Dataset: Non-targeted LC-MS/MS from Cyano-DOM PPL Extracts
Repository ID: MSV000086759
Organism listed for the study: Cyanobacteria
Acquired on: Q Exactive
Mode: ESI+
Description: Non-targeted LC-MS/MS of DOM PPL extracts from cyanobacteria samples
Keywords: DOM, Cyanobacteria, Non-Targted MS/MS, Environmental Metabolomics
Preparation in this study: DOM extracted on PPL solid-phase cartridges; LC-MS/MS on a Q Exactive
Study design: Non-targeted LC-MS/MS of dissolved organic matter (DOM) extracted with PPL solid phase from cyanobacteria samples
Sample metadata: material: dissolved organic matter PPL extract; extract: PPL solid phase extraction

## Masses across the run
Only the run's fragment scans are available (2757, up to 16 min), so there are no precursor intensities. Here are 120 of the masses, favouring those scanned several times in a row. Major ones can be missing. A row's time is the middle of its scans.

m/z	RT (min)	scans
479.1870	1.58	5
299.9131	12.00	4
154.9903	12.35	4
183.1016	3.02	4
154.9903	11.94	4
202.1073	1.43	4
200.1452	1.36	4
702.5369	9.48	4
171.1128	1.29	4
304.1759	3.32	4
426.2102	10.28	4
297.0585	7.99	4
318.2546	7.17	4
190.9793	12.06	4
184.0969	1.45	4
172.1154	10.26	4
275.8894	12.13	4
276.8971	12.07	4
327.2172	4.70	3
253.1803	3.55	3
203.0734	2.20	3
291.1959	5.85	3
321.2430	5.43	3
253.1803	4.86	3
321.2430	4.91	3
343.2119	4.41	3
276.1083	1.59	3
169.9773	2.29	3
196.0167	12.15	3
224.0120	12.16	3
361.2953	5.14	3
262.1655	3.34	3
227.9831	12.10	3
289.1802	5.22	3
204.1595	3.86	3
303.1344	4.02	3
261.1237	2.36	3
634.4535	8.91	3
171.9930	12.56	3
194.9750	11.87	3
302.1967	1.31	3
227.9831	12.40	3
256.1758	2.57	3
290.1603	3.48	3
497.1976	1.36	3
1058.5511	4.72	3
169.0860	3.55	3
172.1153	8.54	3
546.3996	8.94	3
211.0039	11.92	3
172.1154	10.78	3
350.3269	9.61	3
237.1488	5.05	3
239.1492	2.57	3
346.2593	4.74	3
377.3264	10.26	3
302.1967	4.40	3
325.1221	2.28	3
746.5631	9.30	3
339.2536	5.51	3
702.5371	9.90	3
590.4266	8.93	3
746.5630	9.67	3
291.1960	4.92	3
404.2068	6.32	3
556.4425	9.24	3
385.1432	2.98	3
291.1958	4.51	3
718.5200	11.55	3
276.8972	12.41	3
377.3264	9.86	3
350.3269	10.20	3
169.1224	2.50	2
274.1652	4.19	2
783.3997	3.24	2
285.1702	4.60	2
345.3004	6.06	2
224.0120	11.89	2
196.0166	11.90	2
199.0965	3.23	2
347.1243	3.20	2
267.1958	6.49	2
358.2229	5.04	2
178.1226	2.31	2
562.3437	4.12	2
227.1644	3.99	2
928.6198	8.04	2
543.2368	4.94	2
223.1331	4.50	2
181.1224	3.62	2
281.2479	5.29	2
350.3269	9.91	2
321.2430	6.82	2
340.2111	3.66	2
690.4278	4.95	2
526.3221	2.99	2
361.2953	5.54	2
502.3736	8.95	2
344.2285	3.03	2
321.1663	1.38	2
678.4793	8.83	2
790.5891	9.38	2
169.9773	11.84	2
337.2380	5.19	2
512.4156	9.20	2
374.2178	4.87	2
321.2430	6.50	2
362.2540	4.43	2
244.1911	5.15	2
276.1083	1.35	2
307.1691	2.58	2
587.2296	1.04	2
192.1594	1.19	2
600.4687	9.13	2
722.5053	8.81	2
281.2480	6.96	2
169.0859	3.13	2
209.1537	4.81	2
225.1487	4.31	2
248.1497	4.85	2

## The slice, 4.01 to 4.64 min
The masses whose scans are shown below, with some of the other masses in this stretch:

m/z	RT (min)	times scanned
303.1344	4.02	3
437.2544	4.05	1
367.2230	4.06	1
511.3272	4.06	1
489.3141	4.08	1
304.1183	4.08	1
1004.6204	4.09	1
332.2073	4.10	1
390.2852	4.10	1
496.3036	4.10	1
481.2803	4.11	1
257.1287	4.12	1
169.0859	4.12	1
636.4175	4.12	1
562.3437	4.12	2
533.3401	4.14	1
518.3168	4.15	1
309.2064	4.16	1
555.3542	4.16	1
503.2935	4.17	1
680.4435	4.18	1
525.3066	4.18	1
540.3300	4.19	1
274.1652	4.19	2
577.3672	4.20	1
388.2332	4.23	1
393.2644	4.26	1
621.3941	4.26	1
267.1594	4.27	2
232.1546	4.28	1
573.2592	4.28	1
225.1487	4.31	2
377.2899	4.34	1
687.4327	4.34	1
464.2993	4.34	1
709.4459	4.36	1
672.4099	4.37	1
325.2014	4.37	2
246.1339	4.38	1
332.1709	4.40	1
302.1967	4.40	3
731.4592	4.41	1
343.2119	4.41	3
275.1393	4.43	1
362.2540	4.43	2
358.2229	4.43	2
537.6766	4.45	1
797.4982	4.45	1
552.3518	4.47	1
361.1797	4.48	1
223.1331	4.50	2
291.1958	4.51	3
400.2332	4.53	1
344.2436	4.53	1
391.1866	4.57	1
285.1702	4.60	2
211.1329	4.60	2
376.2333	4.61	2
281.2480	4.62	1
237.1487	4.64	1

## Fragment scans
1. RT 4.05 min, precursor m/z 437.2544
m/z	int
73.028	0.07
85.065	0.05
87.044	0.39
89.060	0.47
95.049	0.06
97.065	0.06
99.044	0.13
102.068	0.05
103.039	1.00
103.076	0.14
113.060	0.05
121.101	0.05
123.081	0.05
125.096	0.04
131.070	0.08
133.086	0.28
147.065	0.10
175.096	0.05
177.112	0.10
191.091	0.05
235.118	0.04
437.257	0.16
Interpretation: Candidate ion formulas, none certain: C24H37O7+, score 0.79. The first would be C24H36O7 as [M+H]+. If C24H37O7+: assigned product ions: 235.118 C10H19O6+, 191.091 C8H15O5+, 175.096 C8H15O4+, 147.065 C6H11O4+, 131.070 C6H11O3+, 125.096 C8H13O+, 123.081 C8H11O+, 121.101 C9H13+, 113.060 C6H9O2+, 103.076 C5H11O2+, 103.039 C4H7O3+, 99.044 C5H7O2+, 97.065 C6H9O+, 95.049 C6H7O+, 87.044 C4H7O2+, 85.065 C5H9O+, 73.028 C3H5O2+. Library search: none.

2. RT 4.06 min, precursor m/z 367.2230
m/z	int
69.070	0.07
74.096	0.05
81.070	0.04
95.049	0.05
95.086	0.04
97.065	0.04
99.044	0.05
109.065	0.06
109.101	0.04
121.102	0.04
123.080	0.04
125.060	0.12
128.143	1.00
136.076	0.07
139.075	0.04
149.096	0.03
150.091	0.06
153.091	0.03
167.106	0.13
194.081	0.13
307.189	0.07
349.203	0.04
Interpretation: C19H31N2O5+; most likely C19H30N2O5 as [M+H]+. No structure assigned.
Ranked candidates for C19H30N2O5 [M+H]+: 0.12 CCCCCCCC(N)C(O)C(=O)NC(Cc1ccc(O)cc1)C(=O)O (in silico) | 0.88 other
Peak formulas, by exact mass: 69.070 C5H9+ | 74.096 C4H12N+ | 81.070 C6H9+ | 95.049 C6H7O+ | 99.044 C5H7O2+ | 109.065 C7H9O+ | 121.102 C9H13+ | 123.080 C8H11O+ | 125.060 C7H9O2+ | 128.143 C8H18N+ | 136.076 C8H10NO+ | 150.091 C9H12NO+ | 167.106 C10H15O2+ | 194.081 C10H12NO3+ | 307.189 C18H27O4+

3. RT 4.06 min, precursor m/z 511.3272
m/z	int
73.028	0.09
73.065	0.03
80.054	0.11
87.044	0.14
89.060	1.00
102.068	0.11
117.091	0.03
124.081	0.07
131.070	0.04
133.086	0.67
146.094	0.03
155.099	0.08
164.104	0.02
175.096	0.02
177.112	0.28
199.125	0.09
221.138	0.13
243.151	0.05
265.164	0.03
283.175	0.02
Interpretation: By mass alone: 89.060 C4H9O2+, 87.044 C4H7O2+, 73.028 C3H5O2+. Commonly read as 89.060 (polyethylene glycol unit), though other structures fit. No formula scored well. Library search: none.

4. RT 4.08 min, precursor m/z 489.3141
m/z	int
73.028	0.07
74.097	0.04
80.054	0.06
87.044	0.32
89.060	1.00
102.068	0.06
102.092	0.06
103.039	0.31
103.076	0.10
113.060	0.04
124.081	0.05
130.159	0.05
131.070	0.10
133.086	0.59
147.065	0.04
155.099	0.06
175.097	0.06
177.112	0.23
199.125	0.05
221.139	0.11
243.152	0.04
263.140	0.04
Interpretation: By mass alone: 130.159 C8H20N+, 103.076 C5H11O2+, 103.039 C4H7O3+, 102.092 C5H12NO+, 89.060 C4H9O2+, 87.044 C4H7O2+, 73.028 C3H5O2+. Commonly read as 89.060 (polyethylene glycol unit), though other structures fit. No formula scored well. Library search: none.

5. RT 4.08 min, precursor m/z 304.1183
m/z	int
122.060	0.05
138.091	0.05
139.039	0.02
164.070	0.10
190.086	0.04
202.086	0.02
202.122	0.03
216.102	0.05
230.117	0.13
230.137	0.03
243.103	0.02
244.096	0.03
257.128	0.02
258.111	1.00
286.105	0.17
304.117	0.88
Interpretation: C16H18NO5+; most likely C16H17NO5 as [M+H]+. No structure assigned.

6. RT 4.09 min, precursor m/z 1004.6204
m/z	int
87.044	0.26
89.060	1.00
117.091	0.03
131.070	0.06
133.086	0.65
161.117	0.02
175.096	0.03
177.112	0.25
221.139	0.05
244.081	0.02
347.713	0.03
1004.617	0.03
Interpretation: [M+NH4]+ of C44H90O23, probably OCCOCCOCCOCCOCCOCCOCCOCCOCCOCCOCCOCCOCCOCCOCCOCCOCCOCCOCCOCCOCCOCCO. Likely class: Organooxygen compounds.
Ranked candidates for C44H90O23 [M+NH4]+: 0.75 OCCOCCOCCOCCOCCOCCOCCOCCOCCOCCOCCOCCOCCOCCOCCOCCOCCOCCOCCOCCOCCOCCO | 0.25 other
Peak formulas, by exact mass: 87.044 C4H7O2+ | 89.060 C4H9O2+ | 131.070 C6H11O3+ | 133.086 C6H13O3+ | 177.112 C8H17O4+ | 221.139 C10H21O5+ | 1004.617 precursor

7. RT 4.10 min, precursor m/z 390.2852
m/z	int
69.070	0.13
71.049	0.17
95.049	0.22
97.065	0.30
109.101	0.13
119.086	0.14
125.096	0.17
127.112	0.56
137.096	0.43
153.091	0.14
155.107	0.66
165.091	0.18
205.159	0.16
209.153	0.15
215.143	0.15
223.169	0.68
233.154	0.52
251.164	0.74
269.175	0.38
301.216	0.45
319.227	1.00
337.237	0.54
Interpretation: C20H40NO6+; most likely C20H36O6 as [M+NH4]+. No structure assigned. This scan alone may not settle the call.
Peak formulas, by exact mass: 69.070 C5H9+ | 71.049 C4H7O+ | 95.049 C6H7O+ | 97.065 C6H9O+ | 109.101 C8H13+ | 119.086 C9H11+ | 125.096 C8H13O+ | 127.112 C8H15O+ | 137.096 C9H13O+ | 153.091 C9H13O2+ | 155.107 C9H15O2+ | 165.091 C10H13O2+ | 205.159 C14H21O+ | 209.153 C13H21O2+ | 301.216 C20H29O2+ | 319.227 C20H31O3+ | 337.237 C20H33O4+

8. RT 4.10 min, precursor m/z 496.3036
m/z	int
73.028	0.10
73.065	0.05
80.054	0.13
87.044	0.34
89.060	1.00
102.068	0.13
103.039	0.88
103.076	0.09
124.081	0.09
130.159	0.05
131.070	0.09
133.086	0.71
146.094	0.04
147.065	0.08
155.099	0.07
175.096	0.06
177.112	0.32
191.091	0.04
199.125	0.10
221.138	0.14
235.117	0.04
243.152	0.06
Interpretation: Candidate ion formulas, none certain: C23H47NO8P+, score 0.78. The first would be C23H46NO8P as [M+H]+. If C23H47NO8P+: peaks explained: 221.138 C10H21O5+, 191.091 C8H15O5+, 177.112 C8H17O4+, 175.096 C8H15O4+, 147.065 C6H11O4+, 133.086 C6H13O3+, 131.070 C6H11O3+, 130.159 C8H20N+, 103.076 C5H11O2+, 103.039 C4H7O3+, 89.060 C4H9O2+, 87.044 C4H7O2+, 73.065 C4H9O+, 73.028 C3H5O2+. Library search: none.

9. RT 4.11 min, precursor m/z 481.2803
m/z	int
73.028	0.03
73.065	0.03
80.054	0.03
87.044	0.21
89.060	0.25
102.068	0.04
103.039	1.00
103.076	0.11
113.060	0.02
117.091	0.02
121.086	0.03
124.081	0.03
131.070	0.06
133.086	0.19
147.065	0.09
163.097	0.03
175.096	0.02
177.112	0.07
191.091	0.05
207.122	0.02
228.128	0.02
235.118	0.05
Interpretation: Candidate ion formulas, none certain: C26H41O8+, score 0.79. If C26H41O8+: peaks explained: 235.118 C10H19O6+, 191.091 C8H15O5+, 177.112 C8H17O4+, 147.065 C6H11O4+, 133.086 C6H13O3+, 131.070 C6H11O3+, 103.076 C5H11O2+, 103.039 C4H7O3+, 89.060 C4H9O2+, 87.044 C4H7O2+. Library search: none.

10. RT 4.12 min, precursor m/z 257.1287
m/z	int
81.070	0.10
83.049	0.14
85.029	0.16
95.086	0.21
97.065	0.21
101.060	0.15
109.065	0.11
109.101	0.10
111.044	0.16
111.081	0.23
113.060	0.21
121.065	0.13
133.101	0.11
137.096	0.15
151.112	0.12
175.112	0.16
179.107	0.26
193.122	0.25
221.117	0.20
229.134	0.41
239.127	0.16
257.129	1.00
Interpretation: Neutral losses: CO to 229.134. Candidate ion formulas, none certain: C15H17N2O2+, score 0.56. The first would be C15H16N2O2 as [M+H]+. If C15H17N2O2+: assigned ions: 229.134 C14H17N2O+, 179.107 C11H15O2+, 175.112 C12H15O+, 137.096 C9H13O+, 133.101 C10H13+, 121.065 C8H9O+, 113.060 C6H9O2+, 111.081 C7H11O+, 111.044 C6H7O2+, 109.101 C8H13+, 109.065 C7H9O+, 101.060 C5H9O2+, 97.065 C6H9O+, 95.086 C7H11+, 85.029 C4H5O2+, 83.049 C5H7O+, 81.070 C6H9+. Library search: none.

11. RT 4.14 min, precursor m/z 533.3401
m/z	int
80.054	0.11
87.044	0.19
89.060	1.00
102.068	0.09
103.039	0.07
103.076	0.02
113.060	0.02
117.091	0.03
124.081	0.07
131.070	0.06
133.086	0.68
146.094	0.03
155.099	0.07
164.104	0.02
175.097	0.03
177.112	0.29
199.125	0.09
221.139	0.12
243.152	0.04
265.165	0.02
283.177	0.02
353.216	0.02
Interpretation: By mass alone: 103.039 C4H7O3+, 89.060 C4H9O2+, 87.044 C4H7O2+. Commonly read as 89.060 (polyethylene glycol unit), though other structures fit. No formula scored well. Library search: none.

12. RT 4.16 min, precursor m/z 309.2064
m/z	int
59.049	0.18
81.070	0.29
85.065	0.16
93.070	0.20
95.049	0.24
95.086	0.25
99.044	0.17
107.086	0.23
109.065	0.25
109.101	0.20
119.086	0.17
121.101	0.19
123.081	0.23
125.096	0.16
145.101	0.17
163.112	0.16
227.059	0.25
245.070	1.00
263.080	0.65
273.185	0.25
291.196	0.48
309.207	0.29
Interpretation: Composition C18H29O4+; not identified further.
Peak formulas, by exact mass: 59.049 C3H7O+ | 81.070 C6H9+ | 85.065 C5H9O+ | 93.070 C7H9+ | 95.049 C6H7O+ | 95.086 C7H11+ | 99.044 C5H7O2+ | 107.086 C8H11+ | 109.065 C7H9O+ | 109.101 C8H13+ | 119.086 C9H11+ | 121.101 C9H13+ | 123.081 C8H11O+ | 125.096 C8H13O+ | 145.101 C11H13+ | 163.112 C11H15O+ | 273.185 C18H25O2+ | 291.196 C18H27O3+ | 309.207 precursor

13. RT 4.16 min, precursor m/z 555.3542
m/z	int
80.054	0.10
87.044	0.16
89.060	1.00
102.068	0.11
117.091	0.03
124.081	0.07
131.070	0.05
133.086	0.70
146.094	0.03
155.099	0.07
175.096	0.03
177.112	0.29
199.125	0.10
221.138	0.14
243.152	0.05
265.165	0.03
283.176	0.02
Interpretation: By mass alone: 89.060 C4H9O2+, 87.044 C4H7O2+. Commonly read as 89.060 (polyethylene glycol unit), though other structures fit. No formula scored well. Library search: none.

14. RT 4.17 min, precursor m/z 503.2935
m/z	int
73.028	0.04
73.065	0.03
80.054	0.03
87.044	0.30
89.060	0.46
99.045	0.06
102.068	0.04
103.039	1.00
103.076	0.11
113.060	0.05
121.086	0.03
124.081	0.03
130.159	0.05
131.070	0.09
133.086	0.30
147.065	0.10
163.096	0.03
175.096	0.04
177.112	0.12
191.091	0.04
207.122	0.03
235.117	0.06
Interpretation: By mass alone: 130.159 C8H20N+, 103.076 C5H11O2+, 103.039 C4H7O3+, 99.045 C5H7O2+, 89.060 C4H9O2+, 87.044 C4H7O2+. Commonly read as 89.060 (polyethylene glycol unit), though other structures fit. No formula scored well. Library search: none.

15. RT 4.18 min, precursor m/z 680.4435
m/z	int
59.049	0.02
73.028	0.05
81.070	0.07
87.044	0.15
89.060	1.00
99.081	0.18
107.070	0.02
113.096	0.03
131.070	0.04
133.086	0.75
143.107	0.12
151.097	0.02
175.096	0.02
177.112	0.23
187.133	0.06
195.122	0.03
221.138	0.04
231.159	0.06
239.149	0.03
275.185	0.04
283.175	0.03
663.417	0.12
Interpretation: Tentatively OCCOCCOCCOCCOCCOCCOCCCCOCCOCCOCCOCCOCCOCCOCCO or a related isomer (C30H62O15, [M+NH4]+). Likely class: Organooxygen compounds.
Peak formulas, by exact mass: 73.028 C3H5O2+ | 81.070 C6H9+ | 87.044 C4H7O2+ | 89.060 C4H9O2+ | 99.081 C6H11O+ | 133.086 C6H13O3+ | 143.107 C8H15O2+ | 177.112 C8H17O4+ | 187.133 C10H19O3+ | 231.159 C12H23O4+ | 663.417 C30H63O15+

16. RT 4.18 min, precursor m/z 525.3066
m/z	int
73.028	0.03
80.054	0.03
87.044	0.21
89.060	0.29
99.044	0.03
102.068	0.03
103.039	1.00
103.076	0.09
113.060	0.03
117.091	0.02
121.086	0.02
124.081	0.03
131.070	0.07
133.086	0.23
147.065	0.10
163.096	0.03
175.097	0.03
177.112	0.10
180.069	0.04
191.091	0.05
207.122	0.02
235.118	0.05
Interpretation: Candidate ion formulas, none certain: C28H45O9+, score 0.77. If C28H45O9+: fragments: 235.118 C10H19O6+, 191.091 C8H15O5+, 177.112 C8H17O4+, 147.065 C6H11O4+, 133.086 C6H13O3+, 131.070 C6H11O3+, 103.076 C5H11O2+, 103.039 C4H7O3+, 89.060 C4H9O2+, 87.044 C4H7O2+. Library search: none.

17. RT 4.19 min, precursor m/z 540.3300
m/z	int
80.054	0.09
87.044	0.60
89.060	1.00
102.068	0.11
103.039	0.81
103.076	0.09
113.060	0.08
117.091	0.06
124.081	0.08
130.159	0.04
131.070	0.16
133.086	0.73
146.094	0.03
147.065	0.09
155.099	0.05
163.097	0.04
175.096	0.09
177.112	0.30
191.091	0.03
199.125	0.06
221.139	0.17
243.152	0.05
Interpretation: Candidate ion formulas, none certain: C25H51NO9P+, score 0.70. The first would be C25H50NO9P as [M+H]+. If C25H51NO9P+: assigned product ions: 221.139 C10H21O5+, 177.112 C8H17O4+, 175.096 C8H15O4+, 147.065 C6H11O4+, 133.086 C6H13O3+, 131.070 C6H11O3+, 117.091 C6H13O2+, 113.060 C6H9O2+, 103.076 C5H11O2+, 103.039 C4H7O3+, 89.060 C4H9O2+, 87.044 C4H7O2+. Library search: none.

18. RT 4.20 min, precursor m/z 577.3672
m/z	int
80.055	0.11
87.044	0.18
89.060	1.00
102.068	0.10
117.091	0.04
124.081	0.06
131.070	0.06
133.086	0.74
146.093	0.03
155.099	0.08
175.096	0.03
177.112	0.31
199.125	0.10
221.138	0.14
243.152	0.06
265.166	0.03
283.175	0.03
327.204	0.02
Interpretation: By mass alone: 89.060 C4H9O2+, 87.044 C4H7O2+. Commonly read as 89.060 (polyethylene glycol unit), though other structures fit. No formula scored well. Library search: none.

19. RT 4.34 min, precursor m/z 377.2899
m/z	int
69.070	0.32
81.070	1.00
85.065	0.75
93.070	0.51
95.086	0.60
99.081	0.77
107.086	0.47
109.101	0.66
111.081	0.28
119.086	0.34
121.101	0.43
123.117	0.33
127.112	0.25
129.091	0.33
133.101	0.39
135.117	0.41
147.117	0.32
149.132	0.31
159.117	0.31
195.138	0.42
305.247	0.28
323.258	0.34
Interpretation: Ion formula probably C20H41O6+.
Peak formulas, by exact mass: 69.070 C5H9+ | 81.070 C6H9+ | 85.065 C5H9O+ | 93.070 C7H9+ | 95.086 C7H11+ | 99.081 C6H11O+ | 107.086 C8H11+ | 109.101 C8H13+ | 111.081 C7H11O+ | 119.086 C9H11+ | 121.101 C9H13+ | 123.117 C9H15+ | 127.112 C8H15O+ | 129.091 C7H13O2+ | 133.101 C10H13+ | 135.117 C10H15+ | 147.117 C11H15+ | 149.132 C11H17+ | 159.117 C12H15+ | 195.138 C12H19O2+ | 305.247 C20H33O2+ | 323.258 C20H35O3+

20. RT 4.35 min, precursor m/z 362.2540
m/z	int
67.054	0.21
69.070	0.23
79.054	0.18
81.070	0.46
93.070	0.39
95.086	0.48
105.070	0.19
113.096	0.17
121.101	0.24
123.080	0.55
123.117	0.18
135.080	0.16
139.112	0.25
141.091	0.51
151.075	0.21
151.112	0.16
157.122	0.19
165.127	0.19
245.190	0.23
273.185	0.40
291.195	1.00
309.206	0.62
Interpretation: Tentatively FA 18:2+4O, CCC(O)C1CC(O)C(C=CC(O)CCCCCCCC(=O)O)O1 or a related isomer (C18H32O6, [M+NH4]+).
Peak formulas, by exact mass: 67.054 C5H7+ | 69.070 C5H9+ | 79.054 C6H7+ | 81.070 C6H9+ | 93.070 C7H9+ | 95.086 C7H11+ | 105.070 C8H9+ | 113.096 C7H13O+ | 121.101 C9H13+ | 123.080 C8H11O+ | 123.117 C9H15+ | 135.080 C9H11O+ | 139.112 C9H15O+ | 141.091 C8H13O2+ | 151.075 C9H11O2+ | 151.112 C10H15O+ | 157.122 C9H17O2+ | 165.127 C11H17O+ | 245.190 C17H25O+ | 273.185 C18H25O2+ | 291.195 C18H27O3+ | 309.206 C18H29O4+

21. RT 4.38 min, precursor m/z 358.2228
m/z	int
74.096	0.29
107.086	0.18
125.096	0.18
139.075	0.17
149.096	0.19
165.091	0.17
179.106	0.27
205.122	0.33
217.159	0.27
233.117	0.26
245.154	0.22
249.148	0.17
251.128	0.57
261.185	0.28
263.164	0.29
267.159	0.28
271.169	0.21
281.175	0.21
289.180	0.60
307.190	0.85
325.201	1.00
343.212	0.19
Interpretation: Ion formula probably C18H32NO6+.
Peak formulas, by exact mass: 74.096 C4H12N+ | 107.086 C8H11+ | 125.096 C8H13O+ | 139.075 C8H11O2+ | 149.096 C10H13O+ | 165.091 C10H13O2+ | 179.106 C11H15O2+ | 217.159 C15H21O+ | 245.154 C16H21O2+ | 249.148 C15H21O3+ | 261.185 C17H25O2+ | 263.164 C16H23O3+ | 267.159 C15H23O4+ | 281.175 C16H25O4+

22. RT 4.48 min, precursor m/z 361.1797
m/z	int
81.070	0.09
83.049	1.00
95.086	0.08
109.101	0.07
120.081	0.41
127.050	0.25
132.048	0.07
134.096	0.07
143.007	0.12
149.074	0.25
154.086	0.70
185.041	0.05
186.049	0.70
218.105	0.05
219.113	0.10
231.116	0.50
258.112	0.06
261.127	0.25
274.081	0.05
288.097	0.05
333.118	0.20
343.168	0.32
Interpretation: C16H29N2O5S+; most likely C16H28N2O5S as [M+H]+. No structure assigned.
Ranked candidates for C16H28N2O5S [M+H]+: 0.10 CC(C)=CC(=O)SCCNC(=O)CCNC(=O)C(O)C(C)(C)CO | 0.90 other
Peak formulas, by exact mass: 81.070 C6H9+ | 83.049 C5H7O+ | 95.086 C7H11+ | 109.101 C8H13+ | 120.081 C8H10N+ | 127.050 C5H7N2O2+ | 132.048 C5H10NOS+ | 134.096 C9H12N+ | 149.074 C5H13N2OS+ | 154.086 C8H12NO2+ | 185.041 C12H9S+ | 186.049 C12H10S+• | 231.116 C10H19N2O2S+ | 261.127 C11H21N2O3S+ | 343.168 C16H27N2O4S+

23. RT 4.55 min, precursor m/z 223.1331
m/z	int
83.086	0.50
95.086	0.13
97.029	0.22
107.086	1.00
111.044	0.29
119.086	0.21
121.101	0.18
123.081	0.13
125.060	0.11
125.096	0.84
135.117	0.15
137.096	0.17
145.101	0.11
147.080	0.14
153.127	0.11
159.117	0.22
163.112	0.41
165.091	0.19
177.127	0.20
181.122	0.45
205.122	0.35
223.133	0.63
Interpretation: Composition C13H19O3+; not identified further.
Peak formulas, by exact mass: 83.086 C6H11+ | 95.086 C7H11+ | 97.029 C5H5O2+ | 107.086 C8H11+ | 111.044 C6H7O2+ | 119.086 C9H11+ | 121.101 C9H13+ | 123.081 C8H11O+ | 125.060 C7H9O2+ | 125.096 C8H13O+ | 135.117 C10H15+ | 137.096 C9H13O+ | 145.101 C11H13+ | 147.080 C10H11O+ | 153.127 C10H17O+ | 159.117 C12H15+ | 163.112 C11H15O+ | 165.091 C10H13O2+ | 177.127 C12H17O+ | 181.122 C11H17O2+ | 205.122 C13H17O2+ | 223.133 precursor

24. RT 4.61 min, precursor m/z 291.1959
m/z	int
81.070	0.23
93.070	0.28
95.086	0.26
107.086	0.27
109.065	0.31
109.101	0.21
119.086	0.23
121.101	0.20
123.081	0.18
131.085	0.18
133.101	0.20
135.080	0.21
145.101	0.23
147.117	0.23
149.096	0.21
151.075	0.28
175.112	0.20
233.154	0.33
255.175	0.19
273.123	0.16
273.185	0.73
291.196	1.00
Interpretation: Composition C18H27O3+; not identified further.
Peak formulas, by exact mass: 81.070 C6H9+ | 93.070 C7H9+ | 95.086 C7H11+ | 107.086 C8H11+ | 109.065 C7H9O+ | 109.101 C8H13+ | 119.086 C9H11+ | 121.101 C9H13+ | 123.081 C8H11O+ | 131.085 C10H11+ | 133.101 C10H13+ | 135.080 C9H11O+ | 145.101 C11H13+ | 147.117 C11H15+ | 149.096 C10H13O+ | 151.075 C9H11O2+ | 175.112 C12H15O+ | 233.154 C15H21O2+ | 255.175 C18H23O+ | 273.185 C18H25O2+ | 291.196 precursor

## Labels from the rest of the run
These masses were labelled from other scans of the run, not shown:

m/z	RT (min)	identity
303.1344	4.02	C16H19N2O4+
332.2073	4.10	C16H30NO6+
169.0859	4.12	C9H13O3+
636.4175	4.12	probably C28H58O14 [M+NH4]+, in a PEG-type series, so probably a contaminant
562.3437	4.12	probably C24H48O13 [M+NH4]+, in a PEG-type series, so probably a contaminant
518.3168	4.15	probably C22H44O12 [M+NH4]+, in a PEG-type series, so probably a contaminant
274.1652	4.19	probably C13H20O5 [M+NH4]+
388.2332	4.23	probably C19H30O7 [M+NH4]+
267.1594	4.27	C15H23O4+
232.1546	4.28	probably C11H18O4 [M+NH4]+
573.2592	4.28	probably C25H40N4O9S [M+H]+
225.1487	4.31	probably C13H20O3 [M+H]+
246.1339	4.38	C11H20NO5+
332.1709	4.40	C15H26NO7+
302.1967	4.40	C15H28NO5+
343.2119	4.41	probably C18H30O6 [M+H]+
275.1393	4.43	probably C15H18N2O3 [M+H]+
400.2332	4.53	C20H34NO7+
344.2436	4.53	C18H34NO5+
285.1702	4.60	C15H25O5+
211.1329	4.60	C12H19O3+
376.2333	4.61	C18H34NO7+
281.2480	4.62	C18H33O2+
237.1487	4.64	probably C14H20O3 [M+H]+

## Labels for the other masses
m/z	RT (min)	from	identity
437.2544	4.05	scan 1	unknown
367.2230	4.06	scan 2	probably C19H30N2O5 [M+H]+
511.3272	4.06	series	likely a PEG-type polymer or detergent, in a series 44.026 Da apart in neutral mass
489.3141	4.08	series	likely a PEG-type polymer or detergent, in a series 44.026 Da apart in neutral mass
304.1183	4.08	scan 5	probably C16H17NO5 [M+H]+
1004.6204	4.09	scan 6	likely OCCOCCOCCOCCOCCOCCOCCOCCOCCOCCOCCOCCOCCOCCOCCOCCOCCOCCOCCOCCOCCOCCO, C44H90O23 [M+NH4]+, usually a lab contaminant
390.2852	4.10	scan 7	probably C20H36O6 [M+NH4]+
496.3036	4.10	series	likely a PEG-type polymer or detergent, in a series 44.026 Da apart in neutral mass
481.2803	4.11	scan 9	unknown
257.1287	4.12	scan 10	unknown
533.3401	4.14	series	likely a PEG-type polymer or detergent, in a series 44.026 Da apart in neutral mass
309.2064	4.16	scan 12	C18H29O4+
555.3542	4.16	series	likely a PEG-type polymer or detergent, in a series 44.026 Da apart in neutral mass
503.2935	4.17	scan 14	unknown
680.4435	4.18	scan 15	tentatively OCCOCCOCCOCCOCCOCCOCCCCOCCOCCOCCOCCOCCOCCOCCO or an isomer, C30H62O15 [M+NH4]+, usually a lab contaminant
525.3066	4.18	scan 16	unknown
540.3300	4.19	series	likely a PEG-type polymer or detergent, in a series 44.026 Da apart in neutral mass
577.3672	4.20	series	likely a PEG-type polymer or detergent, in a series 44.026 Da apart in neutral mass
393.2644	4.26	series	likely a PEG-type polymer or detergent, in a series 44.026 Da apart in neutral mass
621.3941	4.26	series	likely a PEG-type polymer or detergent, in a series 44.026 Da apart in neutral mass
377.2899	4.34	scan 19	tentatively C20H41O6+
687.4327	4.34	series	likely a PEG-type polymer or detergent, in a series 44.026 Da apart in neutral mass
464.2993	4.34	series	likely a PEG-type polymer or detergent, in a series 44.026 Da apart in neutral mass
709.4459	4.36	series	likely a PEG-type polymer or detergent, in a series 44.026 Da apart in neutral mass
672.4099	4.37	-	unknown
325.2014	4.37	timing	probably [M+H-H2O]+ of the molecule that gives 343.2119 (C18H30O6)
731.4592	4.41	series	likely a PEG-type polymer or detergent, in a series 44.026 Da apart in neutral mass
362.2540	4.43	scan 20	tentatively FA 18:2+4O or an isomer, C18H32O6 [M+NH4]+
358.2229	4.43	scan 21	tentatively C18H32NO6+
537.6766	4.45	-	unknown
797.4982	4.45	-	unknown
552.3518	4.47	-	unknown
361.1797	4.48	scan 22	probably C16H28N2O5S [M+H]+
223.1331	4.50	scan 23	C13H19O3+
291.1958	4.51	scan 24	C18H27O3+
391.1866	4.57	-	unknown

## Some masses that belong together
- At 4.41 min, 2 masses probably come from one molecule, C18H30O6: 343.2119 [M+H]+ and 325.2014 [M+H-H2O]+.